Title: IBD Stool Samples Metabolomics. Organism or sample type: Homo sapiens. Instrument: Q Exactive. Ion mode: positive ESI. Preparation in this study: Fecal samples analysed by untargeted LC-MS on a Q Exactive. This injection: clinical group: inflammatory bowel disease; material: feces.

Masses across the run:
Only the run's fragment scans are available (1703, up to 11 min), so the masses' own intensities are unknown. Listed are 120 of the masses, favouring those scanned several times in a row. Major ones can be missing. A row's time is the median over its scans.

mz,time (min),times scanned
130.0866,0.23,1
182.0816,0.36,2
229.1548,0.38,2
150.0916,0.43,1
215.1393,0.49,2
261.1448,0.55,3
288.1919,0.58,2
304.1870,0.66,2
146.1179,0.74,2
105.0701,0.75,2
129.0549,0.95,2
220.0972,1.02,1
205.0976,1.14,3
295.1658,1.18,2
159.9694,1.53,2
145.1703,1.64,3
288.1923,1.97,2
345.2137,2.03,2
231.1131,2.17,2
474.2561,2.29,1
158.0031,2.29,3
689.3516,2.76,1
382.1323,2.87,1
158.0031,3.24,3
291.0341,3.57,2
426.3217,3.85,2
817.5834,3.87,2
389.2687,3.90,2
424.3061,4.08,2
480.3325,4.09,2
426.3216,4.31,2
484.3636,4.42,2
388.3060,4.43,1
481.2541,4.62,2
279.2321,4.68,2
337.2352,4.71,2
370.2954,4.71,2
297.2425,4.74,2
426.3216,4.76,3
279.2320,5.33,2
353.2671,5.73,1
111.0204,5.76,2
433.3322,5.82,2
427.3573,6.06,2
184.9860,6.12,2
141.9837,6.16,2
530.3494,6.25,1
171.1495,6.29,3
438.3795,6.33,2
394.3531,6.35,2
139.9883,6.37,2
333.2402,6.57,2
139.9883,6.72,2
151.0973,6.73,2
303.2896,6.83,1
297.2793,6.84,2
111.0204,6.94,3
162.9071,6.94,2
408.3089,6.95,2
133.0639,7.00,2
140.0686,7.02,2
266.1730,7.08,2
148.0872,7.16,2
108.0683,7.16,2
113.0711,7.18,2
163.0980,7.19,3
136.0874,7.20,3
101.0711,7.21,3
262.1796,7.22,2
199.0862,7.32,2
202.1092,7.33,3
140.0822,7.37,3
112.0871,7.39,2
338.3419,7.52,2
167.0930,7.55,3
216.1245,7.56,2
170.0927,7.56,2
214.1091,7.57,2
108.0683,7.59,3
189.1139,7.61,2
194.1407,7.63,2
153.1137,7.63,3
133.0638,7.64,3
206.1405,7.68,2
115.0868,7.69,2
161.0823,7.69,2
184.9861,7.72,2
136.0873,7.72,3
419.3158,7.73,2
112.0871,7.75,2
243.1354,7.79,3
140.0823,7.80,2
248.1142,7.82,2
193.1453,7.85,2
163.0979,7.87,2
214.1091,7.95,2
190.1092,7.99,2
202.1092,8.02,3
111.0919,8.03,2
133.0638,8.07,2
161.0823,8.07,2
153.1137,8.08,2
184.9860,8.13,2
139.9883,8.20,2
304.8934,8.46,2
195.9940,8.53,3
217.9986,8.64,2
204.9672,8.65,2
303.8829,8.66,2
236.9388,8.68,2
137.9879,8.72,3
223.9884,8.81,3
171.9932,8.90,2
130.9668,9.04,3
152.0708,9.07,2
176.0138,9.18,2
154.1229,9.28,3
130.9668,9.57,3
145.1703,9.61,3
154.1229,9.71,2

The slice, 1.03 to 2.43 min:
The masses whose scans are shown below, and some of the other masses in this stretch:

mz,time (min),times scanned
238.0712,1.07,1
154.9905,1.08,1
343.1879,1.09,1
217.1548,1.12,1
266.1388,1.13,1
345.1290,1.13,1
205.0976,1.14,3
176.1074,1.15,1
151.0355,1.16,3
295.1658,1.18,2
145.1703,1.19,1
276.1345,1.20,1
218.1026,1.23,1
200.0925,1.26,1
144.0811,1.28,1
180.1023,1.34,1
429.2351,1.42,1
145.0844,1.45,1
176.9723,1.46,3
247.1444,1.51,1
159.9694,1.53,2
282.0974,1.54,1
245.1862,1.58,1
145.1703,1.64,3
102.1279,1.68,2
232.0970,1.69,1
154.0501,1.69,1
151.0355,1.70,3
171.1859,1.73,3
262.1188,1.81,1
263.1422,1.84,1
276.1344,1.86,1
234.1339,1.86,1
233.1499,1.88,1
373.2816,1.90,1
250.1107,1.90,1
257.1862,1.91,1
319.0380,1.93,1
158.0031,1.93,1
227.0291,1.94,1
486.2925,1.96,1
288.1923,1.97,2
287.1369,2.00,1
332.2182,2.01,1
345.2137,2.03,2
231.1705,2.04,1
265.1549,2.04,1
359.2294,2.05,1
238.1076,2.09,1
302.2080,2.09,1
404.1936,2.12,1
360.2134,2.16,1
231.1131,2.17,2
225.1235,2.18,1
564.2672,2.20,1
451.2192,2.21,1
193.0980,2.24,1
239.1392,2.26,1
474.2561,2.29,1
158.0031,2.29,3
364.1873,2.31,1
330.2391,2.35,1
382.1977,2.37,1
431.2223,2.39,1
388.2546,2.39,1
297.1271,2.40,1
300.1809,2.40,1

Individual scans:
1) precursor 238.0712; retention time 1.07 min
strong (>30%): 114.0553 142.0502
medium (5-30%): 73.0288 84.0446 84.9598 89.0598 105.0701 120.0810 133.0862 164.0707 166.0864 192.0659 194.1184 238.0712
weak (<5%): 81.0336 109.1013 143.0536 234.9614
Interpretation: Tentatively O=C(CN1C(=O)CCC1C(=O)O)c1ccco1 (C11H11NO5, [M+H]+).
Peaks:
m/z 238.0712 precursor
m/z 192.0659 C10H10NO3+ (CH2O2 lost)
m/z 166.0864 C9H12NO2+ (C2O3 lost)
m/z 164.0707 C9H10NO2+ (C2H2O3 lost)
m/z 142.0502 C6H8NO3+ (C5H4O2 lost)
m/z 120.0810 C8H10N+ (C3H2O5 lost)
m/z 114.0553 C5H8NO2+ (C6H4O3 lost)
m/z 105.0701 C8H9+ (C3H3NO5 lost)
m/z 84.0446 C4H6NO+ (C7H6O4 lost)
m/z 81.0336 C5H5O+ (C6H7NO4 lost)
m/z 73.0288 C3H5O2+ (C8H7NO3 lost)
Chance of each structure for C11H11NO5 [M+H]+:
O=C(CN1C(=O)CCC1C(=O)O)c1ccco1 (0.66)
other (0.34)

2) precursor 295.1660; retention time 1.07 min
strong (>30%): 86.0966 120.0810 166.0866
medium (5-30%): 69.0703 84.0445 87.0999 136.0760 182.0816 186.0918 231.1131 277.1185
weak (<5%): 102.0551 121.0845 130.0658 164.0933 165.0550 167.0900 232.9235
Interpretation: [M+H]+ of C15H22N2O4; a weak lead is H-Leu-Tyr-OH, CC(C)CC(N)C(=O)NC(Cc1ccc(O)cc1)C(=O)O or something close to it.
Peaks:
m/z 231.1131 C13H15N2O2+
m/z 186.0918 C12H12NO+
m/z 182.0816 C9H12NO3+ (C6H11NO lost)
m/z 166.0866 C9H12NO2+ (C6H11NO2 lost)
m/z 136.0760 C8H10NO+ (C7H13NO3 lost)
m/z 120.0810 C8H10N+ (C7H13NO4 lost)
m/z 86.0966 C5H12N+
m/z 84.0445 C4H6NO+
m/z 69.0703 C5H9+

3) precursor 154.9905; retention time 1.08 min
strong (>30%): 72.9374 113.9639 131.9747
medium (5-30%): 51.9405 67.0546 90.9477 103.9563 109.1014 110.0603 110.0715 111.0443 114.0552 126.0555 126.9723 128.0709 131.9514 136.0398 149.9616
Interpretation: Likely iron adduct ion: FeC4H7N2O+.

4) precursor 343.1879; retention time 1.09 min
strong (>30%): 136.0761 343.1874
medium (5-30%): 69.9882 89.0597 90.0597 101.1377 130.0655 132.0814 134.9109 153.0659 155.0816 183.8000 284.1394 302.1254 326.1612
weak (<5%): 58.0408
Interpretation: Ranked ion formulas (unconfirmed): C17H23N6O2+, score 0.65; C17H31N2OS2+, score 0.35. If right, neutral C17H22N6O2, [M+H]+. Under C17H23N6O2+: assigned ions: 326.1612 C17H20N5O2+, 284.1394 C16H18N3O2+, 155.0816 C7H11N2O2+, 153.0659 C7H9N2O2+, 136.0761 C8H10NO+, 132.0814 C9H10N+, 130.0655 C9H8N+. Precursor loses NH3 to 326.1612.

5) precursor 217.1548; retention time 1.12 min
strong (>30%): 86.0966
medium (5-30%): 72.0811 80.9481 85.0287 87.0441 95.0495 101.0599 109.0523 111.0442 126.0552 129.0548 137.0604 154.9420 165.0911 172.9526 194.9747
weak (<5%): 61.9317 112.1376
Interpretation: Best ion formula, uncertain: C10H21N2O3+.
Peaks:
m/z 129.0548 C6H9O3+ (C4H12N2 lost)
m/z 111.0442 C6H7O2+
m/z 101.0599 C5H9O2+ (C5H12N2O lost)
m/z 95.0495 C6H7O+
m/z 87.0441 C4H7O2+ (C6H14N2O lost)
m/z 86.0966 C5H12N+ (C5H9NO3 lost)
m/z 85.0287 C4H5O2+ (C6H16N2O lost)
m/z 72.0811 C4H10N+ (C6H11NO3 lost)

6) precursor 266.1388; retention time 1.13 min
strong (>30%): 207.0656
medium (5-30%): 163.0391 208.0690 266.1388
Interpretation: C14H20NO4+; most likely C14H20NO4 as [M]+. No structure assigned.
Peaks:
m/z 266.1388 precursor
m/z 207.0656 C11H11O4+ (C3H9N lost)
m/z 163.0391 C9H7O3+ (C5H13NO lost)
Chance of each structure for C14H20NO4 [M]+:
Caffeoylcholine, C[N+](C)(C)CCOC(=O)C=Cc1ccc(O)c(O)c1 (0.32)
other (0.68)

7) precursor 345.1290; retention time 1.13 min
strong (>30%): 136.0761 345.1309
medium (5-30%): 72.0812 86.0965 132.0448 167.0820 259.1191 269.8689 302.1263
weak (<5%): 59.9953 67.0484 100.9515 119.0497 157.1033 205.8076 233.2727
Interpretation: Ranked ion formulas (unconfirmed): C14H21N2O8+, score 0.14. Small ions: 167.0820 C8H11N2O2+, 136.0761 C8H10NO+, 86.0965 C5H12N+, 72.0812 C4H10N+. Often a marker: 136.0761 (tyrosine immonium), 86.0965 (leucine or isoleucine immonium); isomers are possible.

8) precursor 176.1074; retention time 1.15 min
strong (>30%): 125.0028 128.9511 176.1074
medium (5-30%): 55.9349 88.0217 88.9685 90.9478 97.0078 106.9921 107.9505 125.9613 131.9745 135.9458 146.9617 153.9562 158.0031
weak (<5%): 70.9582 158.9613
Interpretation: Best ion formula, uncertain: C11H14NO+. A better scan would help confirm this. Some main peaks are unassigned, so the spectrum may be mixed.

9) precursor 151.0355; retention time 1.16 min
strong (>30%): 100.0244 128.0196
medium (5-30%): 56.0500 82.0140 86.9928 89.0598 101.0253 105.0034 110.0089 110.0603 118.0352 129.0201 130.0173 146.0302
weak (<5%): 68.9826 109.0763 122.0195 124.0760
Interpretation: Likely magnesium adduct ion: MgC5H7N2O2+.

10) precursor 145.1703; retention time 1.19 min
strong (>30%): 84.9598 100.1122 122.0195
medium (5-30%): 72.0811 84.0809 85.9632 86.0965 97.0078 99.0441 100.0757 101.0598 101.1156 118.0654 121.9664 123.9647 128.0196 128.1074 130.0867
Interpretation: C8H21N2+; most likely C8H20N2 as [M+H]+. No structure assigned. Some main peaks are unassigned, so the spectrum may be mixed.

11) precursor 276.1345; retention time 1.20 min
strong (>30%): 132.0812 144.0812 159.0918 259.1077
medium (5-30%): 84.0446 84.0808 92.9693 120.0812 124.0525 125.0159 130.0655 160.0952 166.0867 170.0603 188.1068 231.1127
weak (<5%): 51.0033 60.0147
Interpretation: Likely tryptophylalanine, CC(NC(=O)C(N)Cc1c[nH]c2ccccc12)C(=O)O or a close isomer (C14H17N3O3, [M+H]+). Likely class: Carboxylic acids and derivatives.
Peaks:
m/z 259.1077 C14H15N2O3+ (NH3 lost)
m/z 231.1127 C13H15N2O2+ (CH3NO lost)
m/z 188.1068 C12H14NO+ (C2H4N2O2 lost)
m/z 170.0603 C11H8NO+ (C3H10N2O2 lost)
m/z 166.0867 C9H12NO2+ (C5H6N2O lost)
m/z 159.0918 C10H11N2+ (C4H7NO3 lost)
m/z 144.0812 C10H10N+ (C4H8N2O3 lost)
m/z 132.0812 C9H10N+ (C5H8N2O3 lost)
m/z 130.0655 C9H8N+ (C5H10N2O3 lost)
m/z 120.0812 C8H10N+ (C6H8N2O3 lost)
m/z 84.0808 C5H10N+ (C9H8N2O3 lost)
m/z 84.0446 C4H6NO+ (C10H12N2O2 lost)

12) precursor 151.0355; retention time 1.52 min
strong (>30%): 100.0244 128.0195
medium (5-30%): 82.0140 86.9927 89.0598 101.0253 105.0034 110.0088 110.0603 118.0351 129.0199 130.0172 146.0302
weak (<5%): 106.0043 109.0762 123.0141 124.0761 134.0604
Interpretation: Likely magnesium adduct ion: MgC5H7N2O2+.

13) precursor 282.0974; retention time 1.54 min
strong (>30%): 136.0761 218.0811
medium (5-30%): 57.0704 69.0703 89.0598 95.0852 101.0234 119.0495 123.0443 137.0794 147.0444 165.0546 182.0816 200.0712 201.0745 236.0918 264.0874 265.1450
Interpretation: [M+H]+ of C13H15NO6, probably O=C(O)CCC(=O)NC(Cc1ccc(O)cc1)C(=O)O.
Peaks:
m/z 264.0874 C13H14NO5+ (H2O lost)
m/z 236.0918 C12H14NO4+ (CH2O2 lost)
m/z 218.0811 C12H12NO3+ (CH2O2 + H2O lost)
m/z 200.0712 C12H10NO2+
m/z 182.0816 C9H12NO3+ (C4H4O3 lost)
m/z 165.0546 C9H9O3+ (C4H7NO3 lost)
m/z 147.0444 C9H7O2+ (C4H9NO4 lost)
m/z 136.0761 C8H10NO+ tyrosine immonium
m/z 123.0443 C7H7O2+ (C6H9NO4 lost)
m/z 119.0495 C8H7O+ (C5H9NO5 lost)
m/z 101.0234 C4H5O3+ (C9H11NO3 lost)
m/z 95.0852 C7H11+ (C6H5NO6 lost)
m/z 89.0598 C4H9O2+ (C9H7NO4 lost)
m/z 69.0703 C5H9+
m/z 57.0704 C4H9+
Chance of each structure for C13H15NO6 [M+H]+:
O=C(O)CCC(=O)NC(Cc1ccc(O)cc1)C(=O)O (0.72)
other (0.28)

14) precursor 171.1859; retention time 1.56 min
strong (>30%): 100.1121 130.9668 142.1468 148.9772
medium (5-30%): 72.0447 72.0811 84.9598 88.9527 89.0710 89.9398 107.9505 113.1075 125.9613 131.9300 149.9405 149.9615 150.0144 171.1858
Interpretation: C10H23N2+; most likely C10H22N2 as [M+H]+. No structure assigned.
Peaks:
m/z 171.1858 precursor
m/z 113.1075 C6H13N2+ (C4H10 lost)
m/z 100.1121 C6H14N+ (C4H9N lost)
m/z 72.0811 C4H10N+ (C6H13N lost)
Chance of each structure for C10H22N2 [M+H]+:
N,N,N',N'-tetraethylethene-1,2-diamine, CCN(C=CN(CC)CC)CC (0.17)
other (0.83)

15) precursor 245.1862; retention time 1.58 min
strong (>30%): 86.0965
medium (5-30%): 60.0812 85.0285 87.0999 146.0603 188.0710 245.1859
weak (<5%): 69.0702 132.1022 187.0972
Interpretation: [M+H]+ of C12H24N2O3; a weak lead is Leucylleucine, CC(C)CC(N)C(=O)NC(CC(C)C)C(=O)O or something close to it.
Peaks:
m/z 245.1859 precursor
m/z 86.0965 C5H12N+ (C7H13NO3 lost)
m/z 85.0285 C4H5O2+ (C8H20N2O lost)
m/z 60.0812 C3H10N+ (C9H15NO3 lost)

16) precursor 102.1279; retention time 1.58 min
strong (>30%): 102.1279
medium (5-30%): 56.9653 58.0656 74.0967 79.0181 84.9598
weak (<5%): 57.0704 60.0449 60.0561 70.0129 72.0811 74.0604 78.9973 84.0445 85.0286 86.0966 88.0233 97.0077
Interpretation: Tentatively Triethylamine, CCN(CC)CC (C6H15N, [M+H]+).

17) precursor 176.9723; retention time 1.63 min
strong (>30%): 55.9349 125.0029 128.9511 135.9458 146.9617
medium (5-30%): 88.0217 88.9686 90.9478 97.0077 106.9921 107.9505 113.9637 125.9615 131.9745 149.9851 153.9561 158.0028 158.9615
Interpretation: Reads as inorganic or metal-containing ion.

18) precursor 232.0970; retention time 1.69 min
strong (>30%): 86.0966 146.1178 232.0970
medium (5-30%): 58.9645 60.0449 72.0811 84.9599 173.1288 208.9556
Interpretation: Best ion formula, uncertain: C13H14NO3+. A better scan would help confirm this.

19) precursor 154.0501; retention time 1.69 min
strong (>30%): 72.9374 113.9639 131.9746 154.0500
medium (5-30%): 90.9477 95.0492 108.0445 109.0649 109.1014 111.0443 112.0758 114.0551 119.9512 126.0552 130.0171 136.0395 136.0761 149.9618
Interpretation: C7H8NO3+; most likely C7H7NO3 as [M+H]+. No structure assigned. Some main peaks are unassigned, so the spectrum may be mixed.

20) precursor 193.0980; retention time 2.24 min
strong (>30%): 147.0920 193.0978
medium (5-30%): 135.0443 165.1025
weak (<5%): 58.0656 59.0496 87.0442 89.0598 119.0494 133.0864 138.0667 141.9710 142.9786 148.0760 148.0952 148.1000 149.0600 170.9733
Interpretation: C10H13N2O2+; most likely C10H12N2O2 as [M+H]+. No structure assigned.
Peaks:
m/z 193.0978 precursor
m/z 165.1025 C9H13N2O+ (CO lost)
m/z 149.0600 C9H9O2+ (CH4N2 lost)
m/z 148.1000 C9H12N2+•
m/z 147.0920 C9H11N2+ (CH2O2 lost)
m/z 135.0443 C8H7O2+ (C2H6N2 lost)
m/z 119.0494 C8H7O+ (C2H6N2O lost)
m/z 87.0442 C4H7O2+ (C6H6N2 lost)
m/z 59.0496 C3H7O+ (C7H6N2O lost)
m/z 58.0656 C3H8N+ (C7H5NO2 lost)

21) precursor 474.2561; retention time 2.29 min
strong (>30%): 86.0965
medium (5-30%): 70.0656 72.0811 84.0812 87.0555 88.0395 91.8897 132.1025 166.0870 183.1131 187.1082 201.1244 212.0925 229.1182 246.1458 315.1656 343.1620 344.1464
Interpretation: C20H36N5O8+; most likely C20H35N5O8 as [M+H]+. No structure assigned.
Peaks:
m/z 344.1464 C14H22N3O7+ (C6H14N2O lost)
m/z 343.1620 C14H23N4O6+ (C6H13NO2 lost)
m/z 246.1458 C10H20N3O4+
m/z 229.1182 C10H17N2O4+
m/z 201.1244 C9H17N2O3+
m/z 187.1082 C8H15N2O3+
m/z 183.1131 C9H15N2O2+
m/z 166.0870 C9H12NO2+
m/z 132.1025 C6H14NO2+
m/z 88.0395 C3H6NO2+
m/z 87.0555 C3H7N2O+
m/z 86.0965 C5H12N+
m/z 84.0812 C5H10N+
m/z 72.0811 C4H10N+
m/z 70.0656 C4H8N+

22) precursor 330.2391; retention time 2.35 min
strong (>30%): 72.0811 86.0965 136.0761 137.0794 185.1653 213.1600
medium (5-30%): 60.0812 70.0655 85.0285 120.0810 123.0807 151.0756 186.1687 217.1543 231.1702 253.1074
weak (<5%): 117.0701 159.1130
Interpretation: C16H32N3O4+; most likely C16H31N3O4 as [M+H]+. No structure assigned.
Peaks:
m/z 231.1702 C11H23N2O3+ (C5H9NO lost)
m/z 217.1543 C10H21N2O3+ (C6H11NO lost)
m/z 213.1600 C11H21N2O2+ (C5H11NO2 lost)
m/z 185.1653 C10H21N2O+ (C6H11NO3 lost)
m/z 159.1130 C7H15N2O2+ (C9H17NO2 lost)
m/z 151.0756 C9H11O2+
m/z 136.0761 C8H10NO+
m/z 123.0807 C8H11O+
m/z 120.0810 C8H10N+
m/z 117.0701 C9H9+
m/z 86.0965 C5H12N+
m/z 85.0285 C4H5O2+
m/z 72.0811 C4H10N+
m/z 70.0655 C4H8N+
m/z 60.0812 C3H10N+
Chance of each structure for C16H31N3O4 [M+H]+:
Ile-Val-Val, CCC(C)C(N)C(=O)NC(C(=O)NC(C(=O)O)C(C)C)C(C)C (0.05)
Leu-Val-Val, CC(C)CC(N)C(=O)NC(C(=O)NC(C(=O)O)C(C)C)C(C)C (0.05)
other (0.90)

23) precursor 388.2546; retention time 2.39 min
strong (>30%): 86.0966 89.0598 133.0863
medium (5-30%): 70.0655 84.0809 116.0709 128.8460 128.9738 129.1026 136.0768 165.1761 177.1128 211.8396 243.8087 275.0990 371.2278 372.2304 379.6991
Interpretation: Ion formula C16H38NO9+; adduct and structure open. Likely class: Organooxygen compounds.
Peaks:
m/z 371.2278 C16H35O9+ (NH3 lost)
m/z 177.1128 C8H17O4+
m/z 133.0863 C6H13O3+
m/z 89.0598 C4H9O2+

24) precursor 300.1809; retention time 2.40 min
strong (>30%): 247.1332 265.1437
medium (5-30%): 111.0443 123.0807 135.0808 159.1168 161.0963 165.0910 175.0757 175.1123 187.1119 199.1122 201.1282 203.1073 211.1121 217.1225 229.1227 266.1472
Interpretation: C15H26NO5+; most likely C15H22O5 as [M+NH4]+. No structure assigned.
Peaks:
m/z 265.1437 C15H21O4+ (H2O + NH3 lost)
m/z 247.1332 C15H19O3+ (2 H2O + NH3 lost)
m/z 229.1227 C15H17O2+
m/z 217.1225 C14H17O2+
m/z 211.1121 C15H15O+
m/z 203.1073 C13H15O2+
m/z 201.1282 C14H17O+
m/z 199.1122 C14H15O+
m/z 187.1119 C13H15O+
m/z 175.1123 C12H15O+
m/z 165.0910 C10H13O2+ (C5H13NO3 lost)
m/z 161.0963 C11H13O+
m/z 159.1168 C12H15+
m/z 135.0808 C9H11O+ (C6H15NO4 lost)
m/z 123.0807 C8H11O+ (C7H15NO4 lost)
m/z 111.0443 C6H7O2+ (C9H19NO3 lost)

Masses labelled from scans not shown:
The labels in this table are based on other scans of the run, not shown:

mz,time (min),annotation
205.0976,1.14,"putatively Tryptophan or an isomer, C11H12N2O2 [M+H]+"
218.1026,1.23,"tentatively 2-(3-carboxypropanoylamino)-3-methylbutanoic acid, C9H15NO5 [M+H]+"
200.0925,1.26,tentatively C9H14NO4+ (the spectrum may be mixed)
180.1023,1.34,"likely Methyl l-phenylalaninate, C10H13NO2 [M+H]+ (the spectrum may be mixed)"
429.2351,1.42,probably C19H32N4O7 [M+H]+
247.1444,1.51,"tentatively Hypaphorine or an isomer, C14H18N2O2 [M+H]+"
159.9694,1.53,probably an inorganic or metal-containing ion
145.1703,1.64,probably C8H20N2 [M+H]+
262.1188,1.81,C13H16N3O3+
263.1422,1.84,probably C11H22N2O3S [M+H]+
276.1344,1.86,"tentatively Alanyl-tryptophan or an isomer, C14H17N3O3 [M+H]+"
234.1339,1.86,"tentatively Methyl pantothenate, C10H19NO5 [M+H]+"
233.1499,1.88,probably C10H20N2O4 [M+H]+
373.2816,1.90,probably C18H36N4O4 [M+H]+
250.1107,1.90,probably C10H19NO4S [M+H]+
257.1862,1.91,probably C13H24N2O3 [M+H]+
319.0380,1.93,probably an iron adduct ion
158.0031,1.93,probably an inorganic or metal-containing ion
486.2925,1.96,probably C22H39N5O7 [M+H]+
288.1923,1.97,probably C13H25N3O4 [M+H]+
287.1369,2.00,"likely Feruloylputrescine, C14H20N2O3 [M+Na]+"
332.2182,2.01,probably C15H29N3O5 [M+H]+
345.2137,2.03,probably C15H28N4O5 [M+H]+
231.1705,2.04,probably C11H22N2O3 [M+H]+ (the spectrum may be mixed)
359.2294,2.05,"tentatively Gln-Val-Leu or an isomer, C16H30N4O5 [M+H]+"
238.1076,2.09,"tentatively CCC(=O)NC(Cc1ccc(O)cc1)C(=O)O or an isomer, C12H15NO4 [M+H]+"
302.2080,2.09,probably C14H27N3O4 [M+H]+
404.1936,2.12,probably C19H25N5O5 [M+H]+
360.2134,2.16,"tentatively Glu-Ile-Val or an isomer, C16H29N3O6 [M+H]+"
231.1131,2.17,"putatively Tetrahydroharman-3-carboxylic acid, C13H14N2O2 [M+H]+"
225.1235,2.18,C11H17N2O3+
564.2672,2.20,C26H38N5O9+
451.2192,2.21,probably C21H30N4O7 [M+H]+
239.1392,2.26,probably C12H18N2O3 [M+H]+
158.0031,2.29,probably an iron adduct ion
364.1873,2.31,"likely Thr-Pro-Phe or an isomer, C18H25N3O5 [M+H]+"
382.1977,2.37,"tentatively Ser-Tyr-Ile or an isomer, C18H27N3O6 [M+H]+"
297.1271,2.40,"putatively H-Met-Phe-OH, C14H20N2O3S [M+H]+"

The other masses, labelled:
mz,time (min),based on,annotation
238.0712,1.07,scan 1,"tentatively O=C(CN1C(=O)CCC1C(=O)O)c1ccco1, C11H11NO5 [M+H]+"
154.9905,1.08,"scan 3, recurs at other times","probably an iron adduct ion (perhaps background, or a peak's tail)"
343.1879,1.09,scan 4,unlabelled
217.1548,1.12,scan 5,tentatively C10H21N2O3+
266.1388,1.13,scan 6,probably C14H20NO4 [M]+
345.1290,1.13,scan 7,unlabelled
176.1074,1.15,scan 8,tentatively C11H14NO+ (the spectrum may be mixed)
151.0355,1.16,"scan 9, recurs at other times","probably a magnesium adduct ion (perhaps background, or a peak's tail)"
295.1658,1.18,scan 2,"tentatively H-Leu-Tyr-OH or an isomer, C15H22N2O4 [M+H]+"
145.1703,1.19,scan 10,probably C8H20N2 [M+H]+ (the spectrum may be mixed)
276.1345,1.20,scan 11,"likely tryptophylalanine or an isomer, C14H17N3O3 [M+H]+"
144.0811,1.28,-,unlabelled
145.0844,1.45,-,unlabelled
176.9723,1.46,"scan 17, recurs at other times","probably an inorganic or metal-containing ion (perhaps background, or a peak's tail)"
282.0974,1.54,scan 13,"likely O=C(O)CCC(=O)NC(Cc1ccc(O)cc1)C(=O)O, C13H15NO6 [M+H]+"
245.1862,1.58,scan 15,"tentatively Leucylleucine or an isomer, C12H24N2O3 [M+H]+"
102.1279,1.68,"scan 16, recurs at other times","tentatively Triethylamine, C6H15N [M+H]+, usually a lab contaminant (perhaps background, or a peak's tail)"
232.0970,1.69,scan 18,tentatively C13H14NO3+
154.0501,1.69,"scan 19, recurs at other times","probably C7H7NO3 [M+H]+ (the spectrum may be mixed) (perhaps background, or a peak's tail)"
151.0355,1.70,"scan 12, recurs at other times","probably a magnesium adduct ion (perhaps background, or a peak's tail)"
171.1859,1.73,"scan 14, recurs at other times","probably C10H22N2 [M+H]+ (perhaps background, or a peak's tail)"
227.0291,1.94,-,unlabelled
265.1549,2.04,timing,probably [M+H]+ of the molecule that gives 287.1369 (likely Feruloylputrescine)
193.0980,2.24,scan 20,probably C10H12N2O2 [M+H]+
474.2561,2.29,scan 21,probably C20H35N5O8 [M+H]+
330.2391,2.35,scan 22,probably C16H31N3O4 [M+H]+
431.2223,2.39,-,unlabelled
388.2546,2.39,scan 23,C16H38NO9+
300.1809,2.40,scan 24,probably C15H22O5 [M+NH4]+

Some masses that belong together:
- At 2.00 min, 2 masses probably come from one molecule, likely Feruloylputrescine (C14H20N2O3): 287.1369 [M+Na]+ and 265.1549 [M+H]+.